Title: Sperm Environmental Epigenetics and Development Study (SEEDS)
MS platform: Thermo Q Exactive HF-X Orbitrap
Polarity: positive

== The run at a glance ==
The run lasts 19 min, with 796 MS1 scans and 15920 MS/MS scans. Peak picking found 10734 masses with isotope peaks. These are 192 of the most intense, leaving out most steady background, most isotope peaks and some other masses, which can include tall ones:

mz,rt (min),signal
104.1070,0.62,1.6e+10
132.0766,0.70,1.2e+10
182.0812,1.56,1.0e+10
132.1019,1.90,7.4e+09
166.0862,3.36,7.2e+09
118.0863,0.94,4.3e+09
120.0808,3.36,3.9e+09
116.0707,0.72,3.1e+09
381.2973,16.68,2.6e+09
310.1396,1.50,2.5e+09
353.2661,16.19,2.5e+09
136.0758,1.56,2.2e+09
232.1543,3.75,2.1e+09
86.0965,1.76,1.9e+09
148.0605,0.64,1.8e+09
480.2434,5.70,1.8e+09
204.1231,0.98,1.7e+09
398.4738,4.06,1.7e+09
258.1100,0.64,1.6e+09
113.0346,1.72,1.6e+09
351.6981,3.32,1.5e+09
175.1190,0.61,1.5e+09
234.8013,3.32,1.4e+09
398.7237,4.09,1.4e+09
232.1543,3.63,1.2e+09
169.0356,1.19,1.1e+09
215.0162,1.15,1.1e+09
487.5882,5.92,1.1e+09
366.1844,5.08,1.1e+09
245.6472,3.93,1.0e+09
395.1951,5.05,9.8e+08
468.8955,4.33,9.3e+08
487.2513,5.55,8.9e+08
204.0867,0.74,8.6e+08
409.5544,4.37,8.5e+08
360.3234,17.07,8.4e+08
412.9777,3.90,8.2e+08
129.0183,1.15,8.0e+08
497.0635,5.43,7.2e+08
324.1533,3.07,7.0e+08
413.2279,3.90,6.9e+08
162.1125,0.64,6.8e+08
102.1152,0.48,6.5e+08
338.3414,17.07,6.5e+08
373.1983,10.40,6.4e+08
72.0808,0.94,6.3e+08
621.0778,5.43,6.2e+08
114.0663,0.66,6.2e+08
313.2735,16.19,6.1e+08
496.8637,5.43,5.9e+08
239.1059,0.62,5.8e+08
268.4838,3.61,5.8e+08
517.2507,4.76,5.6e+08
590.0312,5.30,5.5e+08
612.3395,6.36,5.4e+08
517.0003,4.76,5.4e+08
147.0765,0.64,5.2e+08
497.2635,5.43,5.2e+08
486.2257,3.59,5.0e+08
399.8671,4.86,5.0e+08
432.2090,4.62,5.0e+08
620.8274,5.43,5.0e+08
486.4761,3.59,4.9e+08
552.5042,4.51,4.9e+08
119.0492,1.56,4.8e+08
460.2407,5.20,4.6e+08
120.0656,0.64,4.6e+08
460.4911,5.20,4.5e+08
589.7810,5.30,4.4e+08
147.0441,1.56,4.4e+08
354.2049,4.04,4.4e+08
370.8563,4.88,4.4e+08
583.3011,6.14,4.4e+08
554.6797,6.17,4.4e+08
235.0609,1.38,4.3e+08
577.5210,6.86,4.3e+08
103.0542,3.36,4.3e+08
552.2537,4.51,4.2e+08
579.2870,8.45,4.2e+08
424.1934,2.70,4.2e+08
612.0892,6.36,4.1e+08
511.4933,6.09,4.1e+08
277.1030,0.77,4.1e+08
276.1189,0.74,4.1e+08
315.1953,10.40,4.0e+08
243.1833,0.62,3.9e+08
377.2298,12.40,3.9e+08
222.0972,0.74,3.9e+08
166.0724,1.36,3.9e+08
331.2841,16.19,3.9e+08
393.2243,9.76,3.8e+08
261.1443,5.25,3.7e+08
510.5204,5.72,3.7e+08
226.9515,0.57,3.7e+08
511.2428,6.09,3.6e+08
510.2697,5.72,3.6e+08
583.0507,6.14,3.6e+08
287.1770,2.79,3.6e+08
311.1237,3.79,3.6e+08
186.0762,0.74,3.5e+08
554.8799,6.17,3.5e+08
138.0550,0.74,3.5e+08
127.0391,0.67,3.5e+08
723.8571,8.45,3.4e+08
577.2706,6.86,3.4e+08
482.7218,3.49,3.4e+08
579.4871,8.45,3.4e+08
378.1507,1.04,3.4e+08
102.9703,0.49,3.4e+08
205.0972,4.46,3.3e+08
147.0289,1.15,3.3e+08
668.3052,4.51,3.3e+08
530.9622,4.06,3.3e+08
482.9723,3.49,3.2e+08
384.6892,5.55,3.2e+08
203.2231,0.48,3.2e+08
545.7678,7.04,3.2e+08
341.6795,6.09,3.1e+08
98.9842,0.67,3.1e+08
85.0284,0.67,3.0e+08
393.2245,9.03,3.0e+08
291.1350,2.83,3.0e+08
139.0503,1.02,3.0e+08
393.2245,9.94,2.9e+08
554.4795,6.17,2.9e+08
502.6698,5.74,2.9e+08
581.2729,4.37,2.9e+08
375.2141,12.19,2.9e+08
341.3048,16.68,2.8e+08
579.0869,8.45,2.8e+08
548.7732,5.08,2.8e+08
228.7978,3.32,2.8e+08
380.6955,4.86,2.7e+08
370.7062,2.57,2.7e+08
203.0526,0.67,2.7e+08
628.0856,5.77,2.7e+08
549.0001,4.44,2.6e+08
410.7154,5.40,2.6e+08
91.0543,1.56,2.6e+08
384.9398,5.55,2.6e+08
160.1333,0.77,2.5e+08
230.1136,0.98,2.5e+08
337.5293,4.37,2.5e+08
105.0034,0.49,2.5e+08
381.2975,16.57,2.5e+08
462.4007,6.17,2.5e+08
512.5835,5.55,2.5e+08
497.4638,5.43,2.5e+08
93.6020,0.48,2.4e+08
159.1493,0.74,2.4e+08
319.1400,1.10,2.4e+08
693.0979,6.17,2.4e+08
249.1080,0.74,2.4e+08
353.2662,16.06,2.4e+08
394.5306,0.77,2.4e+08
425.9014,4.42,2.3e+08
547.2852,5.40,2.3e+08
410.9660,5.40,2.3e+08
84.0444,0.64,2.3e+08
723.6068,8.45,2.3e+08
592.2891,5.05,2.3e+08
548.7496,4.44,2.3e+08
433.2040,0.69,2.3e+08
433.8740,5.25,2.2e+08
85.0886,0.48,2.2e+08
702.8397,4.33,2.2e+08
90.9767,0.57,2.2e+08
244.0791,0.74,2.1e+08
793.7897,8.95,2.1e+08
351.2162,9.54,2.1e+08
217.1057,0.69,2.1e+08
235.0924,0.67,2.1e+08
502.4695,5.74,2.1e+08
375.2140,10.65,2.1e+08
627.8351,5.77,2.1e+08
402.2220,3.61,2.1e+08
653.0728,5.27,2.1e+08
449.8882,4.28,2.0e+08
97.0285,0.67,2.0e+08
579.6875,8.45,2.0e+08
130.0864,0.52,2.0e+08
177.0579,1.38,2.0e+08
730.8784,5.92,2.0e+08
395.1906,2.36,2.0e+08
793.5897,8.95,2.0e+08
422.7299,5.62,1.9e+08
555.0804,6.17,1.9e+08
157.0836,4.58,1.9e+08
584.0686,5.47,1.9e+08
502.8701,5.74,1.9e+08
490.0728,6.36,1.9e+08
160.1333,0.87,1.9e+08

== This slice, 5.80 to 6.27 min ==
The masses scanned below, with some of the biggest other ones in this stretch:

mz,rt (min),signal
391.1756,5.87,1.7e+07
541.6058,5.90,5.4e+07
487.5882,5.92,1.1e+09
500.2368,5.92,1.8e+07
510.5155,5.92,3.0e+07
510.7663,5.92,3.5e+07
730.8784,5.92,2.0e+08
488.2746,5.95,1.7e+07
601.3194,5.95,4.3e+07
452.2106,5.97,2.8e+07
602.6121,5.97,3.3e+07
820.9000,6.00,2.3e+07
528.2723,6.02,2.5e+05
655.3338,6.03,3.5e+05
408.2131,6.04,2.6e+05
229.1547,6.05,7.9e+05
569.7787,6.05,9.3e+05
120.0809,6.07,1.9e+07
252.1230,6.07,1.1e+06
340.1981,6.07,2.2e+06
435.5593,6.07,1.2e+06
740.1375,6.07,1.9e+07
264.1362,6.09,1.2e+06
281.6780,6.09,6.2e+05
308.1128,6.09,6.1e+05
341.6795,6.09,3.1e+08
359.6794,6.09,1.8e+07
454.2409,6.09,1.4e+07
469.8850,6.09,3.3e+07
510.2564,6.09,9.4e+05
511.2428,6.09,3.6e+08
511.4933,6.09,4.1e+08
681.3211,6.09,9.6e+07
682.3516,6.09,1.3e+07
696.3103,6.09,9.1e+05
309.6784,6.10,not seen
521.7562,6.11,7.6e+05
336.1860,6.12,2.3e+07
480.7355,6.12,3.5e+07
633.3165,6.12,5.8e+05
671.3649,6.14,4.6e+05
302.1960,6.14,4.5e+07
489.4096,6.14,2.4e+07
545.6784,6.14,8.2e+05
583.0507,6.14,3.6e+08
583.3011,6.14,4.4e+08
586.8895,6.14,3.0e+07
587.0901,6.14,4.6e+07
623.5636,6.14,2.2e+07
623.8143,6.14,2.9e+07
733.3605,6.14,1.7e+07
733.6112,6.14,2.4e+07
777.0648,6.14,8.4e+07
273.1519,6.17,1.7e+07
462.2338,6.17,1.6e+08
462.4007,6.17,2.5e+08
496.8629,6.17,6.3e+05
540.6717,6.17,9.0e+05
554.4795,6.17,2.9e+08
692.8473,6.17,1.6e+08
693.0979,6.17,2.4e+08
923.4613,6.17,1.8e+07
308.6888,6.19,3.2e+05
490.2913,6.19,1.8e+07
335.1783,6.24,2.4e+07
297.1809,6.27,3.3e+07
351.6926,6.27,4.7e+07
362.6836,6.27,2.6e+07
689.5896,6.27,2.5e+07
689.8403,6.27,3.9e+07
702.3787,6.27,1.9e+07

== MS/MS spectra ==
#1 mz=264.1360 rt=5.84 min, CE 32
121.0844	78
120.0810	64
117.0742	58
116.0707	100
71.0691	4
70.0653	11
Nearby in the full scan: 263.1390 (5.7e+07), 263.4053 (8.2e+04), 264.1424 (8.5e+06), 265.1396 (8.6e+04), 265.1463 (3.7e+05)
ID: Fragments with one fitting formula: 120.0810 C8H10N+, 116.0707 C5H10NO2+, 70.0653 C4H8N+. Possible markers: 120.0810 (phenylalanine immonium). No formula scored well. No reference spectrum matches. The spectrum may be mixed.

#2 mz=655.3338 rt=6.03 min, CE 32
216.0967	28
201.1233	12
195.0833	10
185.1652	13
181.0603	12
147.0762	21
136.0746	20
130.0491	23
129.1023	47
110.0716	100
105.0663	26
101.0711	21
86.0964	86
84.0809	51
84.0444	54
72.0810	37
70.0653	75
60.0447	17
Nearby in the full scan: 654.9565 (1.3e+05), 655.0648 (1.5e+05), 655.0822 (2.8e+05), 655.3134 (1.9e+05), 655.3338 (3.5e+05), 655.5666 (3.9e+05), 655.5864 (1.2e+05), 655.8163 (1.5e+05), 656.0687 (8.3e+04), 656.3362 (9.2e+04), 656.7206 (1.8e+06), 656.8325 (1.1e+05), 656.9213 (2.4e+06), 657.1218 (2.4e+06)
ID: Fragments with one fitting formula: 147.0762 C5H11N2O3+, 129.1023 C6H13N2O+, 110.0716 C5H8N3+, 105.0663 C3H9N2O2+, 101.0711 C4H9N2O+, 86.0964 C5H12N+, 84.0809 C5H10N+, 84.0444 C4H6NO+, 72.0810 C4H10N+, 70.0653 C4H8N+, 60.0447 C2H6NO+. Possible markers: 110.0716 (histidine immonium), 86.0964 (leucine or isoleucine immonium), 84.0809 (lysine or pipecolate immonium). No formula scored well. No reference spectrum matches. The spectrum may be mixed.

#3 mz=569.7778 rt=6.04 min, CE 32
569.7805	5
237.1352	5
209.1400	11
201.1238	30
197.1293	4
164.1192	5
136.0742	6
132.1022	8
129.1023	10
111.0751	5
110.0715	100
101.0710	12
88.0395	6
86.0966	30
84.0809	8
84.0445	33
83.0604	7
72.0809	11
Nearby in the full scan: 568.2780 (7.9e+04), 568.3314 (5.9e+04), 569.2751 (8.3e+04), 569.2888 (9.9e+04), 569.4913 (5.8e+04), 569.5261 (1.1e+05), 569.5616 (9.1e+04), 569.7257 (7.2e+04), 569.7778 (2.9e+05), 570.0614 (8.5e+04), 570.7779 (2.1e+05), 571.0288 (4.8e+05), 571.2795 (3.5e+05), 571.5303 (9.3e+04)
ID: Fragments with one fitting formula: 132.1022 C6H14NO2+, 129.1023 C6H13N2O+, 110.0715 C5H8N3+, 101.0710 C4H9N2O+, 88.0395 C3H6NO2+, 86.0966 C5H12N+, 84.0809 C5H10N+, 84.0445 C4H6NO+, 83.0604 C4H7N2+, 72.0809 C4H10N+. Possible markers: 110.0715 (histidine immonium), 86.0966 (leucine or isoleucine immonium), 84.0445 (glutamate or glutamine fragment). No formula scored well. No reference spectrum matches. The spectrum may be mixed.

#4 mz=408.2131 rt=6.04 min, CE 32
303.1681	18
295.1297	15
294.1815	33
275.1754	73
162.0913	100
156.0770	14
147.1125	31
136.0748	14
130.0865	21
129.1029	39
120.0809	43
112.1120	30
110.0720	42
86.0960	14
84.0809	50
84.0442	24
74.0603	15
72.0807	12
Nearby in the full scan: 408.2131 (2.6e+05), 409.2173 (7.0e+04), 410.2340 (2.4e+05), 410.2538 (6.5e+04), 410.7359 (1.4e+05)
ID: Tentative formulas, best first: C20H30N3O6+ 0.72. Top candidate: [M+H]+ of C20H29N3O6. If C20H30N3O6+: fragments: 295.1297 C14H19N2O5+, 294.1815 C15H24N3O3+, 275.1754 C16H23N2O2+, 162.0913 C10H12NO+, 156.0770 C6H10N3O2+, 147.1125 C6H15N2O2+, 136.0748 C8H10NO+, 130.0865 C6H12NO2+, 129.1029 C6H13N2O+, 120.0809 C8H10N+, 112.1120 C7H14N+, 110.0720 C5H8N3+, 86.0960 C5H12N+, 84.0809 C5H10N+, 84.0442 C4H6NO+, 74.0603 C3H8NO+, 72.0807 C4H10N+. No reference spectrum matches.

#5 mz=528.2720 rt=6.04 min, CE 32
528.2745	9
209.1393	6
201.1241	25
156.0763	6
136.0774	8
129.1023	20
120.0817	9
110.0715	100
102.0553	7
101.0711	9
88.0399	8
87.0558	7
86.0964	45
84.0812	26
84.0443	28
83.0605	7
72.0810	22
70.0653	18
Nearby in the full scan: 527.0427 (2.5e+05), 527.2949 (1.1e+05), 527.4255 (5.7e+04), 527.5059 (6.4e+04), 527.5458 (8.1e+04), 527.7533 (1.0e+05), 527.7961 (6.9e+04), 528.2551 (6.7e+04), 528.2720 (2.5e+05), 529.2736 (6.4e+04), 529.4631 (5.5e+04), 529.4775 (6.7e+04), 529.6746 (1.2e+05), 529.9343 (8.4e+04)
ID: Fragments with one fitting formula: 156.0763 C6H10N3O2+, 129.1023 C6H13N2O+, 110.0715 C5H8N3+, 102.0553 C4H8NO2+, 101.0711 C4H9N2O+, 88.0399 C3H6NO2+, 87.0558 C3H7N2O+, 86.0964 C5H12N+, 84.0812 C5H10N+, 84.0443 C4H6NO+, 83.0605 C4H7N2+, 72.0810 C4H10N+, 70.0653 C4H8N+. Possible markers: 110.0715 (histidine immonium), 86.0964 (leucine or isoleucine immonium), 84.0812 (lysine or pipecolate immonium). No formula scored well. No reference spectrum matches. The spectrum may be mixed.

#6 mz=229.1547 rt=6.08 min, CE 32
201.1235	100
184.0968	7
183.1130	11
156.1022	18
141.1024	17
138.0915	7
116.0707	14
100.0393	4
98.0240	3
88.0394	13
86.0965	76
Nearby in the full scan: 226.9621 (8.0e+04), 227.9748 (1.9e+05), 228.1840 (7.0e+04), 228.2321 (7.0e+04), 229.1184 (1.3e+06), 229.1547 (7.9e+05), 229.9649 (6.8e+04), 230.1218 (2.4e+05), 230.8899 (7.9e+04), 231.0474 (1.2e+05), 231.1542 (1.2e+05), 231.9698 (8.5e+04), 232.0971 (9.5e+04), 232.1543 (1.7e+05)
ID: Ion C11H21N2O3+, likely [M+H]+ of C11H20N2O3; structure open. Confidence 0.71. Likely class: Carboxylic acids and derivatives. The spectrum may be mixed.
Assigned peaks: 86.0965 = C5H12N+ | 88.0394 = C3H6NO2+ | 116.0707 = C5H10NO2+ | 138.0915 = C8H12NO+ | 141.1024 = C7H13N2O+ | 156.1022 = C8H14NO2+ | 183.1130 = C9H15N2O2+ | 184.0968 = C9H14NO3+ | 201.1235 = C9H17N2O3+

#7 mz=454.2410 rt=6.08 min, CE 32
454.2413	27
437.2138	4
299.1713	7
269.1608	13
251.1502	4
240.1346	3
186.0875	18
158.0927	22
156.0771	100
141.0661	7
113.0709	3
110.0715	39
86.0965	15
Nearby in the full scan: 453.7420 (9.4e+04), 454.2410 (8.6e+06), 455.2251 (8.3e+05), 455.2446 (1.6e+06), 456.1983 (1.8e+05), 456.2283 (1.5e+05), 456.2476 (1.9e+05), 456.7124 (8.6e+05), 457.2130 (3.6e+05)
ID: Ion C19H32N7O6+, likely [M+H]+ of C19H31N7O6; structure open. Confidence 1.00. Likely class: Polypeptides.
Candidates for C19H31N7O6 [M+H]+, with the chance of each: CC(C)CC(NC(=O)C(C)NC(=O)C(N)CC(N)=O)C(=O)NC(Cc1cnc[nH]1)C(=O)O (in silico): 13% | not listed: 87%
Assigned peaks: 86.0965 = C5H12N+ | 110.0715 = C5H8N3+ | 141.0661 = C6H9N2O2+ | 156.0771 = C6H10N3O2+ | 158.0927 = C6H12N3O2+ | 186.0875 = C7H12N3O3+ | 269.1608 = C12H21N4O3+ | 299.1713 = C13H23N4O4+ | 454.2413 = C19H32N7O6+ (precursor)

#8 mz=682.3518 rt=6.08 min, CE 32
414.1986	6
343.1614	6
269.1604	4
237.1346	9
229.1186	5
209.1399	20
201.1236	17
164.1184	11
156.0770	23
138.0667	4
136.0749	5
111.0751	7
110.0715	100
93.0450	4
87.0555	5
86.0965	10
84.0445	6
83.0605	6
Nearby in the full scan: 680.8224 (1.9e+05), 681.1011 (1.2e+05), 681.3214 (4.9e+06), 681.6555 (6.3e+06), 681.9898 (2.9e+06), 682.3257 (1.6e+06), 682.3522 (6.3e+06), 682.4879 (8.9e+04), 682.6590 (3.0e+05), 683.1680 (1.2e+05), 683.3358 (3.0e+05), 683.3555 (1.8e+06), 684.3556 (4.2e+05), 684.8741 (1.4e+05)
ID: Ion C29H48N9O10+, likely [M+H]+ of C29H47N9O10; structure open. Confidence 0.93.
Assigned peaks: 83.0605 = C4H7N2+ | 84.0445 = C4H6NO+ | 86.0965 = C5H12N+ | 87.0555 = C3H7N2O+ | 93.0450 = C5H5N2+ | 110.0715 = C5H8N3+ | 156.0770 = C6H10N3O2+ | 164.1184 = C9H14N3+ | 201.1236 = C9H17N2O3+ | 209.1399 = C10H17N4O+ | 229.1186 = C10H17N2O4+ | 237.1346 = C11H17N4O2+

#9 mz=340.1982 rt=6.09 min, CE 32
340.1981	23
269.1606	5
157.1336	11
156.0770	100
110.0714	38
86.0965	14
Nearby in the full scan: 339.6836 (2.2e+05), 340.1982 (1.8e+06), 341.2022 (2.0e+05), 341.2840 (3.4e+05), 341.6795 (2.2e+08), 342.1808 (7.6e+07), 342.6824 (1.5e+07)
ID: Ion C15H26N5O4+, likely [M+H]+ of C15H25N5O4; structure open. Confidence 0.98. Likely class: Polypeptides.
Candidates for C15H25N5O4 [M+H]+, with the chance of each: CCC(C)C(NC(=O)C(C)N)C(=O)NC(Cc1cnc[nH]1)C(=O)O: 46% | CC(C)CC(NC(=O)C(C)N)C(=O)NC(Cc1cnc[nH]1)C(=O)O: 5% | not listed: 49%
Assigned peaks: 86.0965 = C5H12N+ | 110.0714 = C5H8N3+ | 156.0770 = C6H10N3O2+ | 157.1336 = C8H17N2O+ | 269.1606 = C12H21N4O3+ | 340.1981 = C15H26N5O4+ (precursor)

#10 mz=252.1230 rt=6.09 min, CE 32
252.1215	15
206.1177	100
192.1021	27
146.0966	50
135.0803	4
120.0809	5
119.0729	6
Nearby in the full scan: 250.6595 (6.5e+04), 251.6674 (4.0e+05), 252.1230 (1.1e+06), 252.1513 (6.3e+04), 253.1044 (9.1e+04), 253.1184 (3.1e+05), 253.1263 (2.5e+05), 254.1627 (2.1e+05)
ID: Ion C13H18NO4+, likely [M+H]+ of C13H17NO4; structure open. Confidence 1.00.
Candidates for C13H17NO4 [M+H]+, with the chance of each: COC(=O)C(C)NC(Cc1ccccc1)C(=O)O (in silico): 10% | 1-methyl hydrogen 3-phenyl-2(s),2'(s)-iminodipropionate, COC(=O)C(Cc1ccccc1)NC(C)C(=O)O: 8% | CC(CC(=O)O)NC(Cc1ccccc1)C(=O)O (in silico): 4% | not listed: 78%
Assigned peaks: 120.0809 = C8H10N+ | 135.0803 = C9H11O+ | 146.0966 = C10H12N+ | 192.1021 = C11H14NO2+ | 206.1177 = C12H16NO2+ | 252.1215 = C13H18NO4+ (precursor)

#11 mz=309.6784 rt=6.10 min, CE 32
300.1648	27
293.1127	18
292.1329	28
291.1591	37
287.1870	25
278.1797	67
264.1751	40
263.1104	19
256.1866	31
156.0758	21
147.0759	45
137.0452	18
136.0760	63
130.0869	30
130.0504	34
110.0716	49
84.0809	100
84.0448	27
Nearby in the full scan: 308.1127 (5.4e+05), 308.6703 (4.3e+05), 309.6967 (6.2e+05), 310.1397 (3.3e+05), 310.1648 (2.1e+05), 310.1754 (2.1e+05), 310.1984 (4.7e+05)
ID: Fragments with one fitting formula: 84.0809 C5H10N+, 84.0448 C4H6NO+. Possible markers: 84.0809 (lysine or pipecolate immonium), 84.0448 (glutamate or glutamine fragment). No formula scored well. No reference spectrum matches.

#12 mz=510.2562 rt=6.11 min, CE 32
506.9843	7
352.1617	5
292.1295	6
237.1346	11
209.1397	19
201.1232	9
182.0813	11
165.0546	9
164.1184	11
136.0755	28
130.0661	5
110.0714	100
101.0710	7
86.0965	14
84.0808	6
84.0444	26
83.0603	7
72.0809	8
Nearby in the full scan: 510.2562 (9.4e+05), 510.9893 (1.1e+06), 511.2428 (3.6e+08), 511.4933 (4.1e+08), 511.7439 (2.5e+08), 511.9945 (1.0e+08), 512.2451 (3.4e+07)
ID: Fragments with one fitting formula: 164.1184 C9H14N3+, 136.0755 C8H10NO+, 110.0714 C5H8N3+, 101.0710 C4H9N2O+, 86.0965 C5H12N+, 84.0808 C5H10N+, 84.0444 C4H6NO+, 83.0603 C4H7N2+, 72.0809 C4H10N+. Possible markers: 136.0755 (tyrosine immonium), 110.0714 (histidine immonium), 84.0444 (glutamate or glutamine fragment). No formula scored well. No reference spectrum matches. The spectrum may be mixed.

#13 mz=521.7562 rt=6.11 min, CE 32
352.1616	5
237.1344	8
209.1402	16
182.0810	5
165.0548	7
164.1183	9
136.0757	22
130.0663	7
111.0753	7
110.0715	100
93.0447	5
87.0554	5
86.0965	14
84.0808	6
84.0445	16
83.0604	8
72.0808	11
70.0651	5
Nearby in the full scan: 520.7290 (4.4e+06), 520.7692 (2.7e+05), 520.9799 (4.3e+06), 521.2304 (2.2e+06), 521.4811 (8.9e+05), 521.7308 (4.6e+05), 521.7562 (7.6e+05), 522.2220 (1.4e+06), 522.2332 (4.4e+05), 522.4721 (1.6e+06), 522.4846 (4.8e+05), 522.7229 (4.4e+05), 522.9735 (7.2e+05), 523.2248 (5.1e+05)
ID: Fragments with one fitting formula: 164.1183 C9H14N3+, 136.0757 C8H10NO+, 110.0715 C5H8N3+, 93.0447 C5H5N2+, 86.0965 C5H12N+, 84.0808 C5H10N+, 84.0445 C4H6NO+, 83.0604 C4H7N2+, 72.0808 C4H10N+, 70.0651 C4H8N+. Possible markers: 136.0757 (tyrosine immonium), 110.0715 (histidine immonium), 84.0445 (glutamate or glutamine fragment). No formula scored well. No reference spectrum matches. The spectrum may be mixed.

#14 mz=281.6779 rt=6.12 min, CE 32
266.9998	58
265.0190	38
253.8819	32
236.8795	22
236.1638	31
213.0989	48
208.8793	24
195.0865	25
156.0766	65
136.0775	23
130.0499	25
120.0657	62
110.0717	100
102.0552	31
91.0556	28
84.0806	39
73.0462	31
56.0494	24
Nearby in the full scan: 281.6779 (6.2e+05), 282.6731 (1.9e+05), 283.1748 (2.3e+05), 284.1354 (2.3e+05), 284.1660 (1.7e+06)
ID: Fragments with one fitting formula: 56.0494 C3H6N+. No formula scored well. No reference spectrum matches.

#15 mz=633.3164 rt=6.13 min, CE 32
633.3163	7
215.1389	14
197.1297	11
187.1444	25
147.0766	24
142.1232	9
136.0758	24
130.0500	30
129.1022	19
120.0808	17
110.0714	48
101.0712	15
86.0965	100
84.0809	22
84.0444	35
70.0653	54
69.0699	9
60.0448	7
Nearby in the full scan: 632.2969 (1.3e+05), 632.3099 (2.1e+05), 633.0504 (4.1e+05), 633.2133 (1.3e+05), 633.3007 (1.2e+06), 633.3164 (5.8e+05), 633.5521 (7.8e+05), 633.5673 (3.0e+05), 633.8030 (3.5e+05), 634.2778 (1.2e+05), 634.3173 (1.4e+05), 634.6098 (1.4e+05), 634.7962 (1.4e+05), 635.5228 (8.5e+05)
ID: Fragments with one fitting formula: 147.0766 C5H11N2O3+, 142.1232 C8H16NO+, 136.0758 C8H10NO+, 130.0500 C5H8NO3+, 129.1022 C6H13N2O+, 120.0808 C8H10N+, 110.0714 C5H8N3+, 101.0712 C4H9N2O+, 86.0965 C5H12N+, 84.0809 C5H10N+, 84.0444 C4H6NO+, 70.0653 C4H8N+, 69.0699 C5H9+, 60.0448 C2H6NO+. Possible markers: 136.0758 (tyrosine immonium), 120.0808 (phenylalanine immonium), 110.0714 (histidine immonium). No formula scored well. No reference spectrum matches. The spectrum may be mixed.

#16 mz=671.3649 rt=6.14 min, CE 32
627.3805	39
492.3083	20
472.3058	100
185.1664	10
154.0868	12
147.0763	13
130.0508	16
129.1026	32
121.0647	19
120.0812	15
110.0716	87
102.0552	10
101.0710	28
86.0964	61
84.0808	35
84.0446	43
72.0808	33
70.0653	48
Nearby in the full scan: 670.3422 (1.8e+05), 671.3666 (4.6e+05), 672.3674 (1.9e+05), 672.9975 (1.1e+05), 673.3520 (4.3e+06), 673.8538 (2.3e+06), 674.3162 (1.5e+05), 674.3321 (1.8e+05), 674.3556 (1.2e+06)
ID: Fragments with one fitting formula: 154.0868 C8H12NO2+, 147.0763 C5H11N2O3+, 129.1026 C6H13N2O+, 121.0647 C8H9O+, 120.0812 C8H10N+, 110.0716 C5H8N3+, 102.0552 C4H8NO2+, 101.0710 C4H9N2O+, 86.0964 C5H12N+, 84.0808 C5H10N+, 84.0446 C4H6NO+, 72.0808 C4H10N+, 70.0653 C4H8N+. Possible markers: 110.0716 (histidine immonium), 86.0964 (leucine or isoleucine immonium), 84.0808 (lysine or pipecolate immonium). Tentative formulas, best first: C35H51N4O9+ 0.13. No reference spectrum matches.

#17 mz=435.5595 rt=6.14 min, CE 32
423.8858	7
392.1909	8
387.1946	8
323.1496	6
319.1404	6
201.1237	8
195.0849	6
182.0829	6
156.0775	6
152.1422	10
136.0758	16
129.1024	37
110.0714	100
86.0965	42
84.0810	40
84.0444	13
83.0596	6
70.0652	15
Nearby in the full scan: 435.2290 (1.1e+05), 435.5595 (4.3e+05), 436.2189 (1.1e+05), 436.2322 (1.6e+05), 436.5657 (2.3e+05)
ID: Fragments with one fitting formula: 136.0758 C8H10NO+, 129.1024 C6H13N2O+, 110.0714 C5H8N3+, 86.0965 C5H12N+, 84.0810 C5H10N+, 84.0444 C4H6NO+, 70.0652 C4H8N+. Possible markers: 136.0758 (tyrosine immonium), 110.0714 (histidine immonium), 86.0965 (leucine or isoleucine immonium). No formula scored well. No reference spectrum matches.

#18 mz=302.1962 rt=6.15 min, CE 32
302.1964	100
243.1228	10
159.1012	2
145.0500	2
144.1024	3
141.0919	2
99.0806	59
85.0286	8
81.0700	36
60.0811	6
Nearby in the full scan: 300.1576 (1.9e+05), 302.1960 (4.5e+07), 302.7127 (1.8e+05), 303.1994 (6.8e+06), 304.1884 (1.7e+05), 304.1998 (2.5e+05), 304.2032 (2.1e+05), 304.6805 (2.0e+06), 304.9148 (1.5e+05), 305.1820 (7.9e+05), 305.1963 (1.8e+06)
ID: The ion is C15H28NO5+. Confidence 1.00.
Assigned peaks: 60.0811 = C3H10N+ | 81.0700 = C6H9+ | 85.0286 = C4H5O2+ | 99.0806 = C6H11O+ | 144.1024 = C7H14NO2+ | 159.1012 = C8H15O3+ | 243.1228 = C12H19O5+ | 302.1964 = C15H28NO5+ (precursor)

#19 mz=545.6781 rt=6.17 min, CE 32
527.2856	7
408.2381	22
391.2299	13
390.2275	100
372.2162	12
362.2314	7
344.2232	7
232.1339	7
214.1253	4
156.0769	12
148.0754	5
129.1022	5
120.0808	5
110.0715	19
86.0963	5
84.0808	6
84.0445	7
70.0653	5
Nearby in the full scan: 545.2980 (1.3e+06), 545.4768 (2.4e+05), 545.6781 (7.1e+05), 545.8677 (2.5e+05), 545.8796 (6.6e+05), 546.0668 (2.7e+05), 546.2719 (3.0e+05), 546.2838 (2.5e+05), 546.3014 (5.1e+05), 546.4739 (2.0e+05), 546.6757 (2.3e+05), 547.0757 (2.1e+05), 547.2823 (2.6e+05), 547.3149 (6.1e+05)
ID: Fragments with one fitting formula: 156.0769 C6H10N3O2+, 120.0808 C8H10N+, 110.0715 C5H8N3+, 84.0808 C5H10N+, 84.0445 C4H6NO+, 70.0653 C4H8N+. Possible markers: 110.0715 (histidine immonium). No formula scored well. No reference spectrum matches. The spectrum may be mixed.

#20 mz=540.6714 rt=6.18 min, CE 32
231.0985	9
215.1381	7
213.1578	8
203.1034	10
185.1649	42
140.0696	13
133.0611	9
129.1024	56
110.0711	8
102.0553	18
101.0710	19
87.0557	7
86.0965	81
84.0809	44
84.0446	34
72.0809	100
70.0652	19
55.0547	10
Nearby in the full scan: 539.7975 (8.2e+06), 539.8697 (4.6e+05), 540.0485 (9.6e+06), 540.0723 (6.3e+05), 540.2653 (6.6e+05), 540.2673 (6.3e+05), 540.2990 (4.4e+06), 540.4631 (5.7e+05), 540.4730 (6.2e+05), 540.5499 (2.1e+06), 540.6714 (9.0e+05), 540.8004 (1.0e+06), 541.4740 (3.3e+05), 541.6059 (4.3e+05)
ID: Fragments with one fitting formula: 129.1024 C6H13N2O+, 110.0711 C5H8N3+, 102.0553 C4H8NO2+, 101.0710 C4H9N2O+, 87.0557 C3H7N2O+, 86.0965 C5H12N+, 84.0809 C5H10N+, 84.0446 C4H6NO+, 72.0809 C4H10N+, 70.0652 C4H8N+, 55.0547 C4H7+. Possible markers: 86.0965 (leucine or isoleucine immonium), 84.0809 (lysine or pipecolate immonium), 84.0446 (glutamate or glutamine fragment). No formula scored well. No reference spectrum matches. The spectrum may be mixed.

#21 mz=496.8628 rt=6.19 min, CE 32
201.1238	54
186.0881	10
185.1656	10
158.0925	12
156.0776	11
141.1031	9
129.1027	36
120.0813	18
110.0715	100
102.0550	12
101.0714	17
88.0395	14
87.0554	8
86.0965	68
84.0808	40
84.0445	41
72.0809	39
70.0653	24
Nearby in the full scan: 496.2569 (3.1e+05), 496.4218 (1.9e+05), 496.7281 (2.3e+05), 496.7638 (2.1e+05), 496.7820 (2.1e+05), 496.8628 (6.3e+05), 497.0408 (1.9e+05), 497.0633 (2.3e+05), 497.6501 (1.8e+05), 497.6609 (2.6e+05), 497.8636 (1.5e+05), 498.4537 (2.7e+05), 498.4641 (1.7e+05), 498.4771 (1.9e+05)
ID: Fragments with one fitting formula: 158.0925 C6H12N3O2+, 129.1027 C6H13N2O+, 120.0813 C8H10N+, 110.0715 C5H8N3+, 102.0550 C4H8NO2+, 101.0714 C4H9N2O+, 88.0395 C3H6NO2+, 87.0554 C3H7N2O+, 86.0965 C5H12N+, 84.0808 C5H10N+, 84.0445 C4H6NO+, 72.0809 C4H10N+, 70.0653 C4H8N+. Possible markers: 120.0813 (phenylalanine immonium), 110.0715 (histidine immonium), 86.0965 (leucine or isoleucine immonium). No formula scored well. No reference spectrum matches. The spectrum may be mixed.

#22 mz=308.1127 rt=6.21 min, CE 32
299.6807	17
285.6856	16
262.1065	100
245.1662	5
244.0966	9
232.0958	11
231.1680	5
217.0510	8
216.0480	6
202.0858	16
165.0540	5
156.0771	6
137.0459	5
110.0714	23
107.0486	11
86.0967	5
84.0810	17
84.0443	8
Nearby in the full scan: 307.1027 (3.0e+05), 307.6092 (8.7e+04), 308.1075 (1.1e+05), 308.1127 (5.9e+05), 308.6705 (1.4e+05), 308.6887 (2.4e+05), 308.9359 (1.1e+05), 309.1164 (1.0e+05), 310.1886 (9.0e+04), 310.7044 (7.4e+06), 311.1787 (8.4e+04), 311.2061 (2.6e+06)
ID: Mass differences fit CH2O2 to 262.1065. Fragments with one fitting formula: 156.0771 C6H10N3O2+, 110.0714 C5H8N3+, 86.0967 C5H12N+, 84.0810 C5H10N+, 84.0443 C4H6NO+. Possible markers: 110.0714 (histidine immonium), 84.0810 (lysine or pipecolate immonium). No formula scored well. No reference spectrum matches.

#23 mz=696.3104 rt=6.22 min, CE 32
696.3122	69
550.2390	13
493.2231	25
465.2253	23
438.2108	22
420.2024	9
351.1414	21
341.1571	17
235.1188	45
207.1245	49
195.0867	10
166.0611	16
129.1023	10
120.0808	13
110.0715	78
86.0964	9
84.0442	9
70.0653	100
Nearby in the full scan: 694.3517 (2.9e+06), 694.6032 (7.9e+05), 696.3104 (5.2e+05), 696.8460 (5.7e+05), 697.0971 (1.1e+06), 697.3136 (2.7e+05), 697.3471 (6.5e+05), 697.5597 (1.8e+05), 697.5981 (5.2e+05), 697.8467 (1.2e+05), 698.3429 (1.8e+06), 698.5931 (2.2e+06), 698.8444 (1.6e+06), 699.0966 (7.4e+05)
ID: Ion C32H42N9O9+, likely [M+H]+ of C32H41N9O9; structure open. Confidence 0.98. Likely class: Polypeptides.
Candidates for C32H41N9O9 [M+H]+, with the chance of each: NC(=O)CCC(NC(=O)CNC(=O)C(Cc1cnc[nH]1)NC(=O)C1CCCN1C(=O)C(Cc1ccccc1)NC(=O)C1CCC(=O)N1)C(=O)O (in silico): 21% | not listed: 79%
Assigned peaks: 70.0653 = C4H8N+ | 84.0442 = C4H6NO+ | 86.0964 = C5H12N+ | 110.0715 = C5H8N3+ | 120.0808 = C8H10N+ | 129.1023 = C6H13N2O+ | 166.0611 = C7H8N3O2+ | 195.0867 = C7H15O6+ | 207.1245 = C10H15N4O+ | 438.2108 = C18H28N7O6+ | 696.3122 = C32H42N9O9+ (precursor)

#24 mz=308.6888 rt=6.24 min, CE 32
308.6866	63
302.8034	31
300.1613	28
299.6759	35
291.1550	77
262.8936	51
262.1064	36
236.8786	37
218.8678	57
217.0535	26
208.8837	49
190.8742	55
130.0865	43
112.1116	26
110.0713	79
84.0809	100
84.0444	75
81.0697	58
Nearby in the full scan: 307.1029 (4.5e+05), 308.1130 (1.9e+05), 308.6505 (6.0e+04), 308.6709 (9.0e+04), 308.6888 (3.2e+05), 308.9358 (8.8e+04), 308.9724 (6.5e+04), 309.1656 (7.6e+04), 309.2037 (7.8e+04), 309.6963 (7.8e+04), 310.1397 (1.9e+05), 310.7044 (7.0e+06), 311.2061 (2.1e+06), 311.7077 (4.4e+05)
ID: Fragments with one fitting formula: 84.0809 C5H10N+, 84.0444 C4H6NO+, 81.0697 C6H9+. Possible markers: 84.0809 (lysine or pipecolate immonium), 84.0444 (glutamate or glutamine fragment). No formula scored well. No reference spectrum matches. The spectrum may be mixed.

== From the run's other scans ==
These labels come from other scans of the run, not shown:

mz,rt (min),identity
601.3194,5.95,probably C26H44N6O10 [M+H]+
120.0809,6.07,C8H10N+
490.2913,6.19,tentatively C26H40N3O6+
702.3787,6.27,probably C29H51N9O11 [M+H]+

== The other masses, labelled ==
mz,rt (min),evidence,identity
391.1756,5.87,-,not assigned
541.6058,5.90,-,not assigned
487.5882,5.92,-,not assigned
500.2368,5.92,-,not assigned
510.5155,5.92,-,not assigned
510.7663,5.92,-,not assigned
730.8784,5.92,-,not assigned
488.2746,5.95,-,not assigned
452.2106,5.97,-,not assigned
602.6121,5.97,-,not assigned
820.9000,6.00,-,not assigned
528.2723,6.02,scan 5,not assigned
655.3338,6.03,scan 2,not assigned
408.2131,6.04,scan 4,not assigned
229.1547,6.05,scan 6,probably C11H20N2O3 [M+H]+ (the spectrum may be mixed)
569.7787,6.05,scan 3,not assigned
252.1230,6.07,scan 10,probably C13H17NO4 [M+H]+
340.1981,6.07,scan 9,probably C15H25N5O4 [M+H]+
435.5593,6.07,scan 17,not assigned
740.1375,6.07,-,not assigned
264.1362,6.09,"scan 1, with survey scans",probably an isotope peak of 263.1389
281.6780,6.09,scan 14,not assigned
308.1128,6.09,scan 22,not assigned
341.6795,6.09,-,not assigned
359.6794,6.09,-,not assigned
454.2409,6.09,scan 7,probably C19H31N7O6 [M+H]+
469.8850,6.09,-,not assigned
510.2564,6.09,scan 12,not assigned
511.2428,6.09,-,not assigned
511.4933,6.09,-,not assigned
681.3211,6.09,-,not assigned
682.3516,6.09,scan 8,probably C29H47N9O10 [M+H]+
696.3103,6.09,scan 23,probably C32H41N9O9 [M+H]+
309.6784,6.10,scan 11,not assigned
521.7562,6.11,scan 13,not assigned
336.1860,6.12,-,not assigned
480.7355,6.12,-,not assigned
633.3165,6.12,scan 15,not assigned
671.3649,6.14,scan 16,not assigned
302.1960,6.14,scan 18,C15H28NO5+
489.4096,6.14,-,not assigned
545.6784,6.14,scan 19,not assigned
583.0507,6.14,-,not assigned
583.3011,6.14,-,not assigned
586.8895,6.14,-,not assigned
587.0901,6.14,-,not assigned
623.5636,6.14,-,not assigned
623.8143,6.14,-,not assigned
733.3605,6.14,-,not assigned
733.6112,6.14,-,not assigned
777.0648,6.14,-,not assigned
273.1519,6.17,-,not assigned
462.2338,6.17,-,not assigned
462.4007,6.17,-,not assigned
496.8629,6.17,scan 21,not assigned
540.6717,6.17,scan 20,not assigned
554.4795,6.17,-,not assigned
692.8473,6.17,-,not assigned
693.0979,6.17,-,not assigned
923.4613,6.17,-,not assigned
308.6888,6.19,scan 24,not assigned
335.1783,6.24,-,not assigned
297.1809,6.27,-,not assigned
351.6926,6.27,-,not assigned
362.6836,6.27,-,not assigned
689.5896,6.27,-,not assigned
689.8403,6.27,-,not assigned